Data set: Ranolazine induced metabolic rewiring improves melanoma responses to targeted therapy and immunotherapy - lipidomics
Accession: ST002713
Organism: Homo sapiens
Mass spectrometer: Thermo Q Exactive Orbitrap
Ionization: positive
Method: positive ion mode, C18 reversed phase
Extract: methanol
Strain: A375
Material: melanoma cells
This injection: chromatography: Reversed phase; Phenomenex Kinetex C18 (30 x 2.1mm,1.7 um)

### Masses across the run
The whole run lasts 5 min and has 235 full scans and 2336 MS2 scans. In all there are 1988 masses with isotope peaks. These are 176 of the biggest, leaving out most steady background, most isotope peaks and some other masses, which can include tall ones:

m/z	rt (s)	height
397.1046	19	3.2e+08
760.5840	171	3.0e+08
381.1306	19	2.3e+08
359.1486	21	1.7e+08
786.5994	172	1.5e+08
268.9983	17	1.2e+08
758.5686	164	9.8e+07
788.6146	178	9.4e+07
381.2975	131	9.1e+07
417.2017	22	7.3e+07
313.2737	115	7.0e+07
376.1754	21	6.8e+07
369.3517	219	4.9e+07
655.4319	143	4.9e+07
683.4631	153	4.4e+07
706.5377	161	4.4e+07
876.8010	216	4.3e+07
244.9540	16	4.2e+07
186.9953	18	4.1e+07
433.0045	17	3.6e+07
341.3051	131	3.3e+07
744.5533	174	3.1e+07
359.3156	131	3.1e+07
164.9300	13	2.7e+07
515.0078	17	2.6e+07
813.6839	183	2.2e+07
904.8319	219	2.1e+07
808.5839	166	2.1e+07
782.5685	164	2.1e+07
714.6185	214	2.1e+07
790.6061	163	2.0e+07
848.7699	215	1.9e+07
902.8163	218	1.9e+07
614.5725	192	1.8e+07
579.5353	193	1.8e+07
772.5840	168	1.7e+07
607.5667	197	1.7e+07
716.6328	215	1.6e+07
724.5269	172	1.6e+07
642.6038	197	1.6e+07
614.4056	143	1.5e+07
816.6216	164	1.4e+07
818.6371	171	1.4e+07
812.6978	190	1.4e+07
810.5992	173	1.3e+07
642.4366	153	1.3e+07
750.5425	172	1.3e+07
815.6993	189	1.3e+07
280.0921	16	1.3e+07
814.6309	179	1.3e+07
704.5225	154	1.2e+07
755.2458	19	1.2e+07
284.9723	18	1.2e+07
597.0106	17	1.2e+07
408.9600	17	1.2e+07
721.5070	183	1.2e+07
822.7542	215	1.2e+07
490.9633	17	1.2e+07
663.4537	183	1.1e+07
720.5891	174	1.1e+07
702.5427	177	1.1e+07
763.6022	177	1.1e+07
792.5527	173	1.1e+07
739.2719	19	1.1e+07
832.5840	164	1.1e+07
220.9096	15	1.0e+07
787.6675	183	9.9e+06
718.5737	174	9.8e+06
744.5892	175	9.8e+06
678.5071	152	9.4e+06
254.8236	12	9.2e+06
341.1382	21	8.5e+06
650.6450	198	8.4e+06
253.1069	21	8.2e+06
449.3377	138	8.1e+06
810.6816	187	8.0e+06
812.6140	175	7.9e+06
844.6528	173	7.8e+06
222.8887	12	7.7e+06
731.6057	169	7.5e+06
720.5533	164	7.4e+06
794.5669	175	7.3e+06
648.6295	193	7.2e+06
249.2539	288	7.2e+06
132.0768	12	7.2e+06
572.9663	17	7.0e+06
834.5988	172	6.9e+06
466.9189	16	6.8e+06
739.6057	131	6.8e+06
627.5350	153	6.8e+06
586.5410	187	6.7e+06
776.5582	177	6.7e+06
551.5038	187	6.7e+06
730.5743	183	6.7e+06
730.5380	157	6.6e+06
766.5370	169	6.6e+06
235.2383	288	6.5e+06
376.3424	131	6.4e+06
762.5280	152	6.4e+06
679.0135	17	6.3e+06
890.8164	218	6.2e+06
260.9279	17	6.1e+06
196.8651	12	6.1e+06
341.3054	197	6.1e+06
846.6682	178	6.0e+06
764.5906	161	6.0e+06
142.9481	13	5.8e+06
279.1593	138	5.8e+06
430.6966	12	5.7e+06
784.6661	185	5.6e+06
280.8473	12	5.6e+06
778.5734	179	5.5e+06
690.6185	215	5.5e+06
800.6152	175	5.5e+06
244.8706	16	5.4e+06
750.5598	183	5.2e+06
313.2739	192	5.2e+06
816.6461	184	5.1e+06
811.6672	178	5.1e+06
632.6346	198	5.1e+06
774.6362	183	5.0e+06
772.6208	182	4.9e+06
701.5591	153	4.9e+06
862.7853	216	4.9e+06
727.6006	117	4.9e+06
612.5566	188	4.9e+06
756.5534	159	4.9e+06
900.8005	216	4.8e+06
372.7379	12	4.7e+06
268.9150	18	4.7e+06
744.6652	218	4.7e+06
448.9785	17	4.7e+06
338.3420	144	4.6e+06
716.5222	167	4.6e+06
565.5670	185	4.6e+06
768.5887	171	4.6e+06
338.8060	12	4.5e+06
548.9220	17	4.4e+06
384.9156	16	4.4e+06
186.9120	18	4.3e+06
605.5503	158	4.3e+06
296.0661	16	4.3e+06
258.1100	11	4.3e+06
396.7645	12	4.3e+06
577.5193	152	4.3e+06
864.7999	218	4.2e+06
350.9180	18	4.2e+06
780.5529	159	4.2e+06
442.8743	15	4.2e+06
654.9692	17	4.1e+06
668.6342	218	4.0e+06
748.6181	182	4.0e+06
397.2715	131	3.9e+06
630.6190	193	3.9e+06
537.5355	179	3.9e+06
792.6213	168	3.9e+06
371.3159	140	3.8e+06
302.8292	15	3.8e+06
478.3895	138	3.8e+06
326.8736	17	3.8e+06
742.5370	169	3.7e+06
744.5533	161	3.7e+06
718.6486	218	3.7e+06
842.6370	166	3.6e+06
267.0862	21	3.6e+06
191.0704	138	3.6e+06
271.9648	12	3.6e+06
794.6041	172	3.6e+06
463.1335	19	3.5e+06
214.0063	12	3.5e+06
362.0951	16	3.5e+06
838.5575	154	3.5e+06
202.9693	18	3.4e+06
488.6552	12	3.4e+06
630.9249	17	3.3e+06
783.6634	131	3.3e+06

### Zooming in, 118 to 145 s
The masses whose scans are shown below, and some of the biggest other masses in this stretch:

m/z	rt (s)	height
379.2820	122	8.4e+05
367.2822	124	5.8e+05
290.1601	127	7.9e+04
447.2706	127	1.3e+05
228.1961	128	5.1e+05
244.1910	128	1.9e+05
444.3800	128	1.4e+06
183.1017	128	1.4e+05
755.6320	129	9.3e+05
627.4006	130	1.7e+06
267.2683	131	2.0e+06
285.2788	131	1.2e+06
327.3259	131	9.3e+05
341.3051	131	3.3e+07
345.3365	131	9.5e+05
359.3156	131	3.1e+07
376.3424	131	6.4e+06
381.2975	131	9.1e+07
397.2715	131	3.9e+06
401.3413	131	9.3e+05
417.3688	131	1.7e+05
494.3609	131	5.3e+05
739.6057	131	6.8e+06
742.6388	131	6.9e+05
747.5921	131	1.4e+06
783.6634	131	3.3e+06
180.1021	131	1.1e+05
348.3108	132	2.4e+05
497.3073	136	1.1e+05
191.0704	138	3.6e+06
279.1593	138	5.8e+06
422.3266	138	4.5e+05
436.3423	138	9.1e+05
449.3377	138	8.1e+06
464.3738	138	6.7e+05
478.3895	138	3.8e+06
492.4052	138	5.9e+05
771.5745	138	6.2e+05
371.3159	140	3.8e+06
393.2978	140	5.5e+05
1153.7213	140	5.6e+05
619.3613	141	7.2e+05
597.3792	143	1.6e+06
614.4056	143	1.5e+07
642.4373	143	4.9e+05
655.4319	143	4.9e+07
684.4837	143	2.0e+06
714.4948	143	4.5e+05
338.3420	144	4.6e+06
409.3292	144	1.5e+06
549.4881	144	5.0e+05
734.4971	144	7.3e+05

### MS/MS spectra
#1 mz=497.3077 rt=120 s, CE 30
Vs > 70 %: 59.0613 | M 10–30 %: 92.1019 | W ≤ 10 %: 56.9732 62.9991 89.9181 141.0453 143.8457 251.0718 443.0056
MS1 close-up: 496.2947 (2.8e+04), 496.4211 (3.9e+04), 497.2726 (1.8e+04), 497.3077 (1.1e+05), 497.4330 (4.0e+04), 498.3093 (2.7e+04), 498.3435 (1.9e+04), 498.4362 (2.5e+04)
Low-mass fragments fit 141.0453 C9H5N2+, 59.0613 C2H7N2+. No confident formula. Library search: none.

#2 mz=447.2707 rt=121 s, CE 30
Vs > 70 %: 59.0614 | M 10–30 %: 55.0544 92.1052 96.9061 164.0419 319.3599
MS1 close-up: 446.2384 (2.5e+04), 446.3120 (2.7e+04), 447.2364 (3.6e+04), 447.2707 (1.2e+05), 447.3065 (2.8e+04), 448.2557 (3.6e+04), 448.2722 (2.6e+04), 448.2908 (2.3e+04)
Low-mass fragments fit 59.0614 C2H7N2+, 55.0544 C4H7+. No confident formula. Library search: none.

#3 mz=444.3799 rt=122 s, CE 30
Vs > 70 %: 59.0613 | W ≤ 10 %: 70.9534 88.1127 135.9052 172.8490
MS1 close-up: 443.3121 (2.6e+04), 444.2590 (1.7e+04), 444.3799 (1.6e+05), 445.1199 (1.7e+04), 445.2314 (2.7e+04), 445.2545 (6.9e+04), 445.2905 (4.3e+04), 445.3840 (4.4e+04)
Candidate ion formulas, none certain: C24H50N3O4+, score 0.66. The first would be C24H49N3O4 as [M+H]+. Under C24H50N3O4+: fragments: 88.1127 C5H14N+, 59.0613 C2H7N2+. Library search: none.

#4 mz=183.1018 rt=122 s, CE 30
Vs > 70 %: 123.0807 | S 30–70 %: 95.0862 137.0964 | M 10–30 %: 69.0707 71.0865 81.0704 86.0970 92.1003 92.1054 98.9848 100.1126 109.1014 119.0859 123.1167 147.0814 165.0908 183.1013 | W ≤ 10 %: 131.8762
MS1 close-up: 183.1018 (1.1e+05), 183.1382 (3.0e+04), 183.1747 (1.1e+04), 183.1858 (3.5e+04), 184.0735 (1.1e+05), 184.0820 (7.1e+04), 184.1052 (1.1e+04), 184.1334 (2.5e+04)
Losses from the precursor: CH2O2 to 137.0964, C2H4O2 to 123.0807. Low-mass fragments fit 119.0859 C9H11+, 109.1014 C8H13+, 95.0862 C7H11+, 81.0704 C6H9+, 71.0865 C5H11+, 69.0707 C5H9+. No confident formula. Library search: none. The spectrum may be mixed.

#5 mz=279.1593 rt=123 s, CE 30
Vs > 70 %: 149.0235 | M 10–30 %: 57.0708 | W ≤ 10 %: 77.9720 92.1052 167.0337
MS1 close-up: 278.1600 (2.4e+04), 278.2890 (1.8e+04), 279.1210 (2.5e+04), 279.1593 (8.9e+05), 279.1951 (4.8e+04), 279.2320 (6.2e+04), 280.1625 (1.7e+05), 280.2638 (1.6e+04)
Ion C16H23O4+, likely [M+H]+ of C16H22O4; structure open. Estimated probability 1.00.
Fragment ions:
149.0235 = C8H5O3+ (loss of C8H18O)
57.0708 = C4H9+

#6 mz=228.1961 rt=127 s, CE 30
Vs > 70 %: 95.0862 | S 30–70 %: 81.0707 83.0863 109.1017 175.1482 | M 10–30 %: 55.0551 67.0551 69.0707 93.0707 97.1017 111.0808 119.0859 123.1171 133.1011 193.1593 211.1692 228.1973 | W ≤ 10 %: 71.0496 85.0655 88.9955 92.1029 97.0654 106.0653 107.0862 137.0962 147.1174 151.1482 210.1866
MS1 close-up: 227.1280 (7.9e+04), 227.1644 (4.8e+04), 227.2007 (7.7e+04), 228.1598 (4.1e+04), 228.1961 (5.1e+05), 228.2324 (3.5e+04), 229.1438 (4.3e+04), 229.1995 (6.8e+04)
Ion formula C13H26NO2+; adduct and structure open. Estimated probability 1.00.
Fragment ions:
228.1973 = precursor
210.1866 = C13H24NO+ (loss of H2O)
193.1593 = C13H21O+ (loss of H2O + NH3)
175.1482 = C13H19+ (loss of 2 H2O + NH3)
151.1482 = C11H19+ (loss of C2H7NO2)
147.1174 = C11H15+
133.1011 = C10H13+
123.1171 = C9H15+ (loss of C4H11NO2)
119.0859 = C9H11+
111.0808 = C7H11O+ (loss of C6H15NO)
109.1017 = C8H13+ (loss of C5H13NO2)
107.0862 = C8H11+
106.0653 = C7H8N+
97.1017 = C7H13+ (loss of C6H13NO2)
97.0654 = C6H9O+ (loss of C7H17NO)
95.0862 = C7H11+ (loss of C6H15NO2)
93.0707 = C7H9+
85.0655 = C5H9O+ (loss of C8H17NO)
83.0863 = C6H11+ (loss of C7H15NO2)
81.0707 = C6H9+ (loss of C7H17NO2)
71.0496 = C4H7O+ (loss of C9H19NO)
69.0707 = C5H9+ (loss of C8H17NO2)
67.0551 = C5H7+ (loss of C8H19NO2)
55.0551 = C4H7+ (loss of C9H19NO2)

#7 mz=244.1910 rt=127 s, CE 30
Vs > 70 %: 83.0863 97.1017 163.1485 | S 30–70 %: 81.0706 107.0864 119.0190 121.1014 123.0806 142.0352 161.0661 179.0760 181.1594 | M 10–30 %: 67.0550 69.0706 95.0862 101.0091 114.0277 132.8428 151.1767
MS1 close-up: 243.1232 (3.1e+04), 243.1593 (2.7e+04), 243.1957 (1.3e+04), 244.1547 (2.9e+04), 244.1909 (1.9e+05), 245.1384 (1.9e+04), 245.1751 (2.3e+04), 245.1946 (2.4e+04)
Ion formula C13H26NO3+; adduct and structure open. Estimated probability 1.00.
Fragment ions:
181.1594 = C12H21O+ (loss of CH5NO2)
163.1485 = C12H19+
123.0806 = C8H11O+
121.1014 = C9H13+
107.0864 = C8H11+
97.1017 = C7H13+ (loss of C6H13NO3)
95.0862 = C7H11+ (loss of C6H15NO3)
83.0863 = C6H11+ (loss of C7H15NO3)
81.0706 = C6H9+ (loss of C7H17NO3)
69.0706 = C5H9+ (loss of C8H17NO3)
67.0550 = C5H7+ (loss of C8H19NO3)

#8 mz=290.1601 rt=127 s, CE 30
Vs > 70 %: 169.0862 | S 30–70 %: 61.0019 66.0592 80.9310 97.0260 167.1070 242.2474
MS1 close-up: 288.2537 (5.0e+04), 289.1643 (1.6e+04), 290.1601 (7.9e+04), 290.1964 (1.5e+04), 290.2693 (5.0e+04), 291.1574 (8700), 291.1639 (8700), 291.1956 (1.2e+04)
Ion formula probably C13H24NO6+.

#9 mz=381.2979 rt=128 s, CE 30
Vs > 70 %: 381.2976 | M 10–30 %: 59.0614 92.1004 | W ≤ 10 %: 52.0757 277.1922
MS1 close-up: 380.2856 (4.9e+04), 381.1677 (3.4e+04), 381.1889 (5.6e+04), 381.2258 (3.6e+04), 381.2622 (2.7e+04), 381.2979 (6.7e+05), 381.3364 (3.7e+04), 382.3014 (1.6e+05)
Ion formula C21H42NaO4+; adduct and structure open. Another ion of the same compound would help confirm this.

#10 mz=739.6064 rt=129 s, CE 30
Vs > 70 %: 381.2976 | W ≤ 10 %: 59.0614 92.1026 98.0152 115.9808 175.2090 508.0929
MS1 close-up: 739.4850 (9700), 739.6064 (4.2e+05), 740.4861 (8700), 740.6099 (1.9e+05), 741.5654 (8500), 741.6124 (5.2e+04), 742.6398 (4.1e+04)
Comes out with scan 9, and together they fit one molecule, C21H42O4, as [M+Na]+ there and [2M+Na]+ here. So this ion is probably C42H84NaO8+.

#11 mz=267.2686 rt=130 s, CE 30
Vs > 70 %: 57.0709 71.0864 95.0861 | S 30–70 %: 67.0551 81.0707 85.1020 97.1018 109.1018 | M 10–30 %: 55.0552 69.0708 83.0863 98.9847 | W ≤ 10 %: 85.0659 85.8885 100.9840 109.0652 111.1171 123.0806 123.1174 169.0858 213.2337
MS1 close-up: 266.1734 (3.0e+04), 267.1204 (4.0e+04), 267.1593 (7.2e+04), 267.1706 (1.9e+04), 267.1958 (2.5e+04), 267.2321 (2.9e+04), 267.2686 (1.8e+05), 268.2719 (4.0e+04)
Ion formula C18H35O+; adduct and structure open. Estimated probability 1.00.
Fragment ions:
123.1174 = C9H15+ (loss of C9H20O)
111.1171 = C8H15+ (loss of C10H20O)
109.1018 = C8H13+ (loss of C10H22O)
97.1018 = C7H13+ (loss of C11H22O)
95.0861 = C7H11+ (loss of C11H24O)
85.1020 = C6H13+ (loss of C12H22O)
85.0659 = C5H9O+ (loss of C13H26)
83.0863 = C6H11+ (loss of C12H24O)
81.0707 = C6H9+ (loss of C12H26O)
71.0864 = C5H11+ (loss of C13H24O)
69.0708 = C5H9+ (loss of C13H26O)
67.0551 = C5H7+
57.0709 = C4H9+
55.0552 = C4H7+

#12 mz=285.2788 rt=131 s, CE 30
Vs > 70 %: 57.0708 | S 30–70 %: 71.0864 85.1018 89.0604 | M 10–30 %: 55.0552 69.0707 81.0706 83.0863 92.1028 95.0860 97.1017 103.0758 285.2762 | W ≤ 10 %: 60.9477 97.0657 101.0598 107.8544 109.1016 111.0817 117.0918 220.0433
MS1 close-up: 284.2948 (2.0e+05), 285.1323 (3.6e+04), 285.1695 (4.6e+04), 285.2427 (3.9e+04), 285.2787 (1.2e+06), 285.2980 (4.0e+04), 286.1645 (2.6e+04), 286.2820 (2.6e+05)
Ion formula C18H37O2+; adduct and structure open. Estimated probability 1.00. Class: Fatty Acyls.
Fragment ions:
117.0918 = C6H13O2+ (loss of C12H24)
111.0817 = C7H11O+
109.1016 = C8H13+
103.0758 = C5H11O2+ (loss of C13H26)
101.0598 = C5H9O2+ (loss of C13H28)
97.1017 = C7H13+ (loss of C11H24O2)
97.0657 = C6H9O+
95.0860 = C7H11+
85.1018 = C6H13+
83.0863 = C6H11+
81.0706 = C6H9+
71.0864 = C5H11+
69.0707 = C5H9+
57.0708 = C4H9+
55.0552 = C4H7+

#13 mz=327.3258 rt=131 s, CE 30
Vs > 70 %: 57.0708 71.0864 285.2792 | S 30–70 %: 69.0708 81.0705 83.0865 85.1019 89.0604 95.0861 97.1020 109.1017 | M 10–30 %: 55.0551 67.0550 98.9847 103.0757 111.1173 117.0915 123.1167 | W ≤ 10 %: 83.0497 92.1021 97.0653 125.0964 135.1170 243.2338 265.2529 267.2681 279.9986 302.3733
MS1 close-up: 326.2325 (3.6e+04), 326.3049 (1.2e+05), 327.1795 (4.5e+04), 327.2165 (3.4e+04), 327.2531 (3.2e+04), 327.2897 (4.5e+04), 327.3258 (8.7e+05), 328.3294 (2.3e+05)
Ion C21H43O2+, likely [M+H]+ of C21H42O2; structure open. Estimated probability 0.98. Class: Fatty Acyls.
Fragment ions:
285.2792 = C18H37O2+ (loss of C3H6)
243.2338 = C15H31O2+ (loss of C6H12)
135.1170 = C10H15+
125.0964 = C8H13O+
123.1167 = C9H15+
117.0915 = C6H13O2+
111.1173 = C8H15+
109.1017 = C8H13+
103.0757 = C5H11O2+
97.1020 = C7H13+
97.0653 = C6H9O+
95.0861 = C7H11+
85.1019 = C6H13+
83.0865 = C6H11+
83.0497 = C5H7O+
81.0705 = C6H9+
71.0864 = C5H11+
69.0708 = C5H9+
67.0550 = C5H7+
57.0708 = C4H9+
55.0551 = C4H7+

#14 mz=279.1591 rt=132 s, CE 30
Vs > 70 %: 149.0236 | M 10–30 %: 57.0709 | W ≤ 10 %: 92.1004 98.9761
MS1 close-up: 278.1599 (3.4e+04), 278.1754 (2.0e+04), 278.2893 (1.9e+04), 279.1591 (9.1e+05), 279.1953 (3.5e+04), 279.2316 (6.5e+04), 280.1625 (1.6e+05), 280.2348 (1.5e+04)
Tentatively MEHP, CCCCC(CC)COC(=O)c1ccccc1C(=O)O (C16H22O4, [M+H]+). Estimated probability 0.53.
Chance of each structure for C16H22O4 [M+H]+:
53% MEHP, CCCCC(CC)COC(=O)c1ccccc1C(=O)O
8% Dibutyl phthalate, CCCCOC(=O)c1ccccc1C(=O)OCCCC
6% Octyl hydrogen phthalate, CCCCCCCCOC(=O)c1ccccc1C(=O)O
4% Diisobutyl phthalate, CC(C)COC(=O)c1ccccc1C(=O)OCC(C)C
29% not listed
Fragment ions:
149.0236 = C8H5O3+ (loss of C8H18O)
57.0709 = C4H9+

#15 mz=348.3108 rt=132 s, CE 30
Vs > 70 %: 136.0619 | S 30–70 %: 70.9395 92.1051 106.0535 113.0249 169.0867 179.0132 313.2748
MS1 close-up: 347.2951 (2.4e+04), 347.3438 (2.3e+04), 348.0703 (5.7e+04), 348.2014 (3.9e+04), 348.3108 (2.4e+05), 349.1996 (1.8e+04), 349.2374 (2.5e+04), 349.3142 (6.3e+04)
Ion formula probably C19H42NO4+.

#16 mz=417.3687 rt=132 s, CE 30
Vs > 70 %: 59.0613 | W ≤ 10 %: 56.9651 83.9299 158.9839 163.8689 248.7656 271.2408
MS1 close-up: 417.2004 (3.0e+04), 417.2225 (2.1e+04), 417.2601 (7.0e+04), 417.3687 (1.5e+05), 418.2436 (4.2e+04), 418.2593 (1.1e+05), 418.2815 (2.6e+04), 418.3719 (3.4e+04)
Ion formula C23H49N2O4+; adduct and structure open. Another ion of the same compound would help confirm this. Estimated probability 0.97.
Fragment ions:
59.0613 = C2H7N2+

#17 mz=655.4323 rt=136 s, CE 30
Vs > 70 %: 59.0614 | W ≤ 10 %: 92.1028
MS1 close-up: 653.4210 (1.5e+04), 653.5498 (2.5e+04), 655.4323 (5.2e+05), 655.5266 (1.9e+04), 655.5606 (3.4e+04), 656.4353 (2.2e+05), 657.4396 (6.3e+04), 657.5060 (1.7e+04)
Ion formula probably C34H65NaO8P+. Another ion of the same compound would help confirm this. Much of the strong signal is not assigned to this ion.

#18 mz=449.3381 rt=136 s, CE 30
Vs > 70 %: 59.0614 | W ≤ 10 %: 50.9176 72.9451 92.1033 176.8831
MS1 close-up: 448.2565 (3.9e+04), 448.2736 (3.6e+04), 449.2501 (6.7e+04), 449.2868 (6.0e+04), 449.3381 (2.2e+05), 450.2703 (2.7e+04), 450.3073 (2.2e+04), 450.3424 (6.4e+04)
Ion formula probably C26H45N2O4+. Estimated probability 0.54.
Fragment ions:
59.0614 = C2H7N2+

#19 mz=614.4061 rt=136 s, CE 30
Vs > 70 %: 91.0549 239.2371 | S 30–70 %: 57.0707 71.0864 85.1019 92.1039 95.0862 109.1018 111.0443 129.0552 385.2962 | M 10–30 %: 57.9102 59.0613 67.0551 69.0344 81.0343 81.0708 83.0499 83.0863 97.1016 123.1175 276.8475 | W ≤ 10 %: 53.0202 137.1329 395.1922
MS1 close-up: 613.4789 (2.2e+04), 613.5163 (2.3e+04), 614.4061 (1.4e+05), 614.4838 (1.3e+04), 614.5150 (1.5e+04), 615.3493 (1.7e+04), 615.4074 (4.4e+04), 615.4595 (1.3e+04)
Ion C36H56NO7+, likely [M+NH4]+ of C36H52O7; structure open. Estimated probability 0.80.
Chance of each structure for C36H52O7 [M+NH4]+:
14% CCCCCCCCCCCCCCCC(=O)OCC(O)C1OC(c2ccccc2)OC2COC(c3ccccc3)OC21
4% CCCCCCCCCCCCCCCC(=O)OC1COC(c2ccccc2)OC1C1OC(c2ccccc2)OCC1O (in silico)
82% not listed
Fragment ions:
385.2962 = C22H41O5+
137.1329 = C10H17+
129.0552 = C6H9O3+
123.1175 = C9H15+
111.0443 = C6H7O2+
109.1018 = C8H13+
97.1016 = C7H13+
95.0862 = C7H11+
91.0549 = C7H7+
85.1019 = C6H13+
83.0863 = C6H11+
83.0499 = C5H7O+
81.0708 = C6H9+
81.0343 = C5H5O+
71.0864 = C5H11+
69.0344 = C4H5O+
67.0551 = C5H7+
57.0707 = C4H9+

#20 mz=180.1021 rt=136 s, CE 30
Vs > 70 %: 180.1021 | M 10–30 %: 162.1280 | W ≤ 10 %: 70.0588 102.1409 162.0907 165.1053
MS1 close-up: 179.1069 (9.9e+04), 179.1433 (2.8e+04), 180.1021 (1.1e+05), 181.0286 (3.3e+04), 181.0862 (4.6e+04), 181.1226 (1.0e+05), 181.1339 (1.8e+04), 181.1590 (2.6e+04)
Ion formula C10H14NO2+; adduct and structure open.

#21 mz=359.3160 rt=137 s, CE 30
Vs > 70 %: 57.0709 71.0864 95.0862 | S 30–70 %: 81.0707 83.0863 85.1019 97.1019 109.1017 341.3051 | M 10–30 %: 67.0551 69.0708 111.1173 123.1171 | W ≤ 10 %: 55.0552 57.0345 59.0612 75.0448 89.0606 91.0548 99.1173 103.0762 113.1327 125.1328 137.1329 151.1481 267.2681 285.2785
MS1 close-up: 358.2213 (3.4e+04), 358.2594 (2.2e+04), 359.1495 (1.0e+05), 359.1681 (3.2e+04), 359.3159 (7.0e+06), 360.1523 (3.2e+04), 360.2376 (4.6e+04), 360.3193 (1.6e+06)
Appears at about the same time as scan 9, and together they fit one molecule, C21H42O4, as [M+Na]+ there and [M+H]+ here. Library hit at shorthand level: MG 18:0 | C21H42O4 | [M+H]+.
Fragment ions:
151.1481 = C11H19+
137.1329 = C10H17+
123.1171 = C9H15+
113.1327 = C8H17+
111.1173 = C8H15+
109.1017 = C8H13+
103.0762 = C5H11O2+
99.1173 = C7H15+
97.1019 = C7H13+
95.0862 = C7H11+
85.1019 = C6H13+
83.0863 = C6H11+
81.0707 = C6H9+
75.0448 = C3H7O2+
71.0864 = C5H11+
69.0708 = C5H9+
67.0551 = C5H7+
57.0709 = C4H9+
57.0345 = C3H5O+
55.0552 = C4H7+

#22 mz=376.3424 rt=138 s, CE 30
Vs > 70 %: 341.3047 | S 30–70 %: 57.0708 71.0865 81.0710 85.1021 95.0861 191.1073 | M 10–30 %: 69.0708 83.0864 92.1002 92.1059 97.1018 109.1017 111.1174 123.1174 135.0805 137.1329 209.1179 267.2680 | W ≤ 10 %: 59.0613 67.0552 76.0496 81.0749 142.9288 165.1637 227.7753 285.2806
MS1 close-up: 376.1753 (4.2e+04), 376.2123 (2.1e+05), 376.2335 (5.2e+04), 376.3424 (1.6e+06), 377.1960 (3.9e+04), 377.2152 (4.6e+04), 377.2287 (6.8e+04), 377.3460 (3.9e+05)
Comes out with scan 21, and the two masses fit one molecule, C21H42O4, as [M+H]+ there and [M+NH4]+ here. A weak lead: MG 18:0, C21H42O4, [M+NH4]+. Estimated probability 0.50.
Fragment ions:
285.2806 = C18H37O2+ (loss of C3H9NO2)
165.1637 = C12H21+
137.1329 = C10H17+
135.0805 = C9H11O+
123.1174 = C9H15+
111.1174 = C8H15+
109.1017 = C8H13+
97.1018 = C7H13+
95.0861 = C7H11+
85.1021 = C6H13+
83.0864 = C6H11+
81.0710 = C6H9+
71.0865 = C5H11+
69.0708 = C5H9+
67.0552 = C5H7+
57.0708 = C4H9+

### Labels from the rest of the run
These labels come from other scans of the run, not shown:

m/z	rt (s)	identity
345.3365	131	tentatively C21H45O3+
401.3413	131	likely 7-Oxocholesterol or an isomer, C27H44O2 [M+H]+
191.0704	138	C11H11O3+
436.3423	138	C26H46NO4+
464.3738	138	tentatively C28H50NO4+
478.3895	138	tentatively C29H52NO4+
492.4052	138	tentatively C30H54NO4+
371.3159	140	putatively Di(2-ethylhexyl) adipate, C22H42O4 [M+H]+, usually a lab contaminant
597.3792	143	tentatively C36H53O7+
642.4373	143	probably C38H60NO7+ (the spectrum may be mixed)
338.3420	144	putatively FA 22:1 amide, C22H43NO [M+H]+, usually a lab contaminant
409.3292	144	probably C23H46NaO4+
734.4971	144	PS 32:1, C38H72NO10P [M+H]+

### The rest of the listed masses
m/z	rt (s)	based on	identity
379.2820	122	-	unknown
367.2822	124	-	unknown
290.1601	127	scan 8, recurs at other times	tentatively C13H24NO6+ (perhaps background, or a peak's tail)
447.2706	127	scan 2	unknown
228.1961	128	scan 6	C13H26NO2+
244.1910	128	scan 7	C13H26NO3+
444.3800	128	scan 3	unknown
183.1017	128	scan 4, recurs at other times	unknown (perhaps background, or a peak's tail)
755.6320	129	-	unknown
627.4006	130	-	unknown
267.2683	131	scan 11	C18H35O+
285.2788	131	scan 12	C18H37O2+
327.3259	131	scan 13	probably C21H42O2 [M+H]+
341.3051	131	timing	probably [M+H-H2O]+ of the molecule that gives 359.3156 (putatively MG 18:0)
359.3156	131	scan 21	putatively MG 18:0, C21H42O4 [M+H]+
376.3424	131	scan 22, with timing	probably [M+NH4]+ of the molecule that gives 359.3156 (putatively MG 18:0)
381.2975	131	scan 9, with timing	probably [M+Na]+ of the molecule that gives 359.3156 (putatively MG 18:0)
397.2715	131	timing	probably [M+K]+ of the molecule that gives 359.3156 (putatively MG 18:0)
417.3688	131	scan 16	probably C23H49N2O4+
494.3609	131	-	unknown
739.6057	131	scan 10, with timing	probably [2M+Na]+ of the molecule that gives 359.3156 (putatively MG 18:0)
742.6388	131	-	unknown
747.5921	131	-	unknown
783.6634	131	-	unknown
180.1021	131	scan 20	probably C10H14NO2+
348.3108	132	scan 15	tentatively C19H42NO4+
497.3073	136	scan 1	unknown
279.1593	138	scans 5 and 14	tentatively MEHP, C16H22O4 [M+H]+, usually a lab contaminant
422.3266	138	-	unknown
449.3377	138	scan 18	tentatively C26H45N2O4+
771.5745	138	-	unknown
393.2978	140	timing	probably [M+Na]+ of the molecule that gives 371.3159 (putatively Di(2-ethylhexyl) adipate), usually a lab contaminant
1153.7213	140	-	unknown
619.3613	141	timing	probably [M+Na]+ of the molecule that gives 614.4056 (C36H52O7)
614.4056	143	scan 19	probably C36H52O7 [M+NH4]+
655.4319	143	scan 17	tentatively C34H65NaO8P+ (the spectrum may be mixed)
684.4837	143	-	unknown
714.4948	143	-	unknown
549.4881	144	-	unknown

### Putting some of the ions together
- At 131 s, 6 masses probably come from one molecule, putatively MG 18:0 (C21H42O4): 359.3156 [M+H]+, 381.2975 [M+Na]+, 376.3424 [M+NH4]+, 397.2715 [M+K]+, 341.3051 [M+H-H2O]+ and 739.6057 [2M+Na]+.
- At 140 s, 2 masses probably come from one molecule, putatively Di(2-ethylhexyl) adipate (C22H42O4), usually a lab contaminant: 371.3159 [M+H]+ and 393.2978 [M+Na]+.
- At 143 s, 2 masses probably come from one molecule, C36H52O7: 614.4056 [M+NH4]+ and 619.3613 [M+Na]+.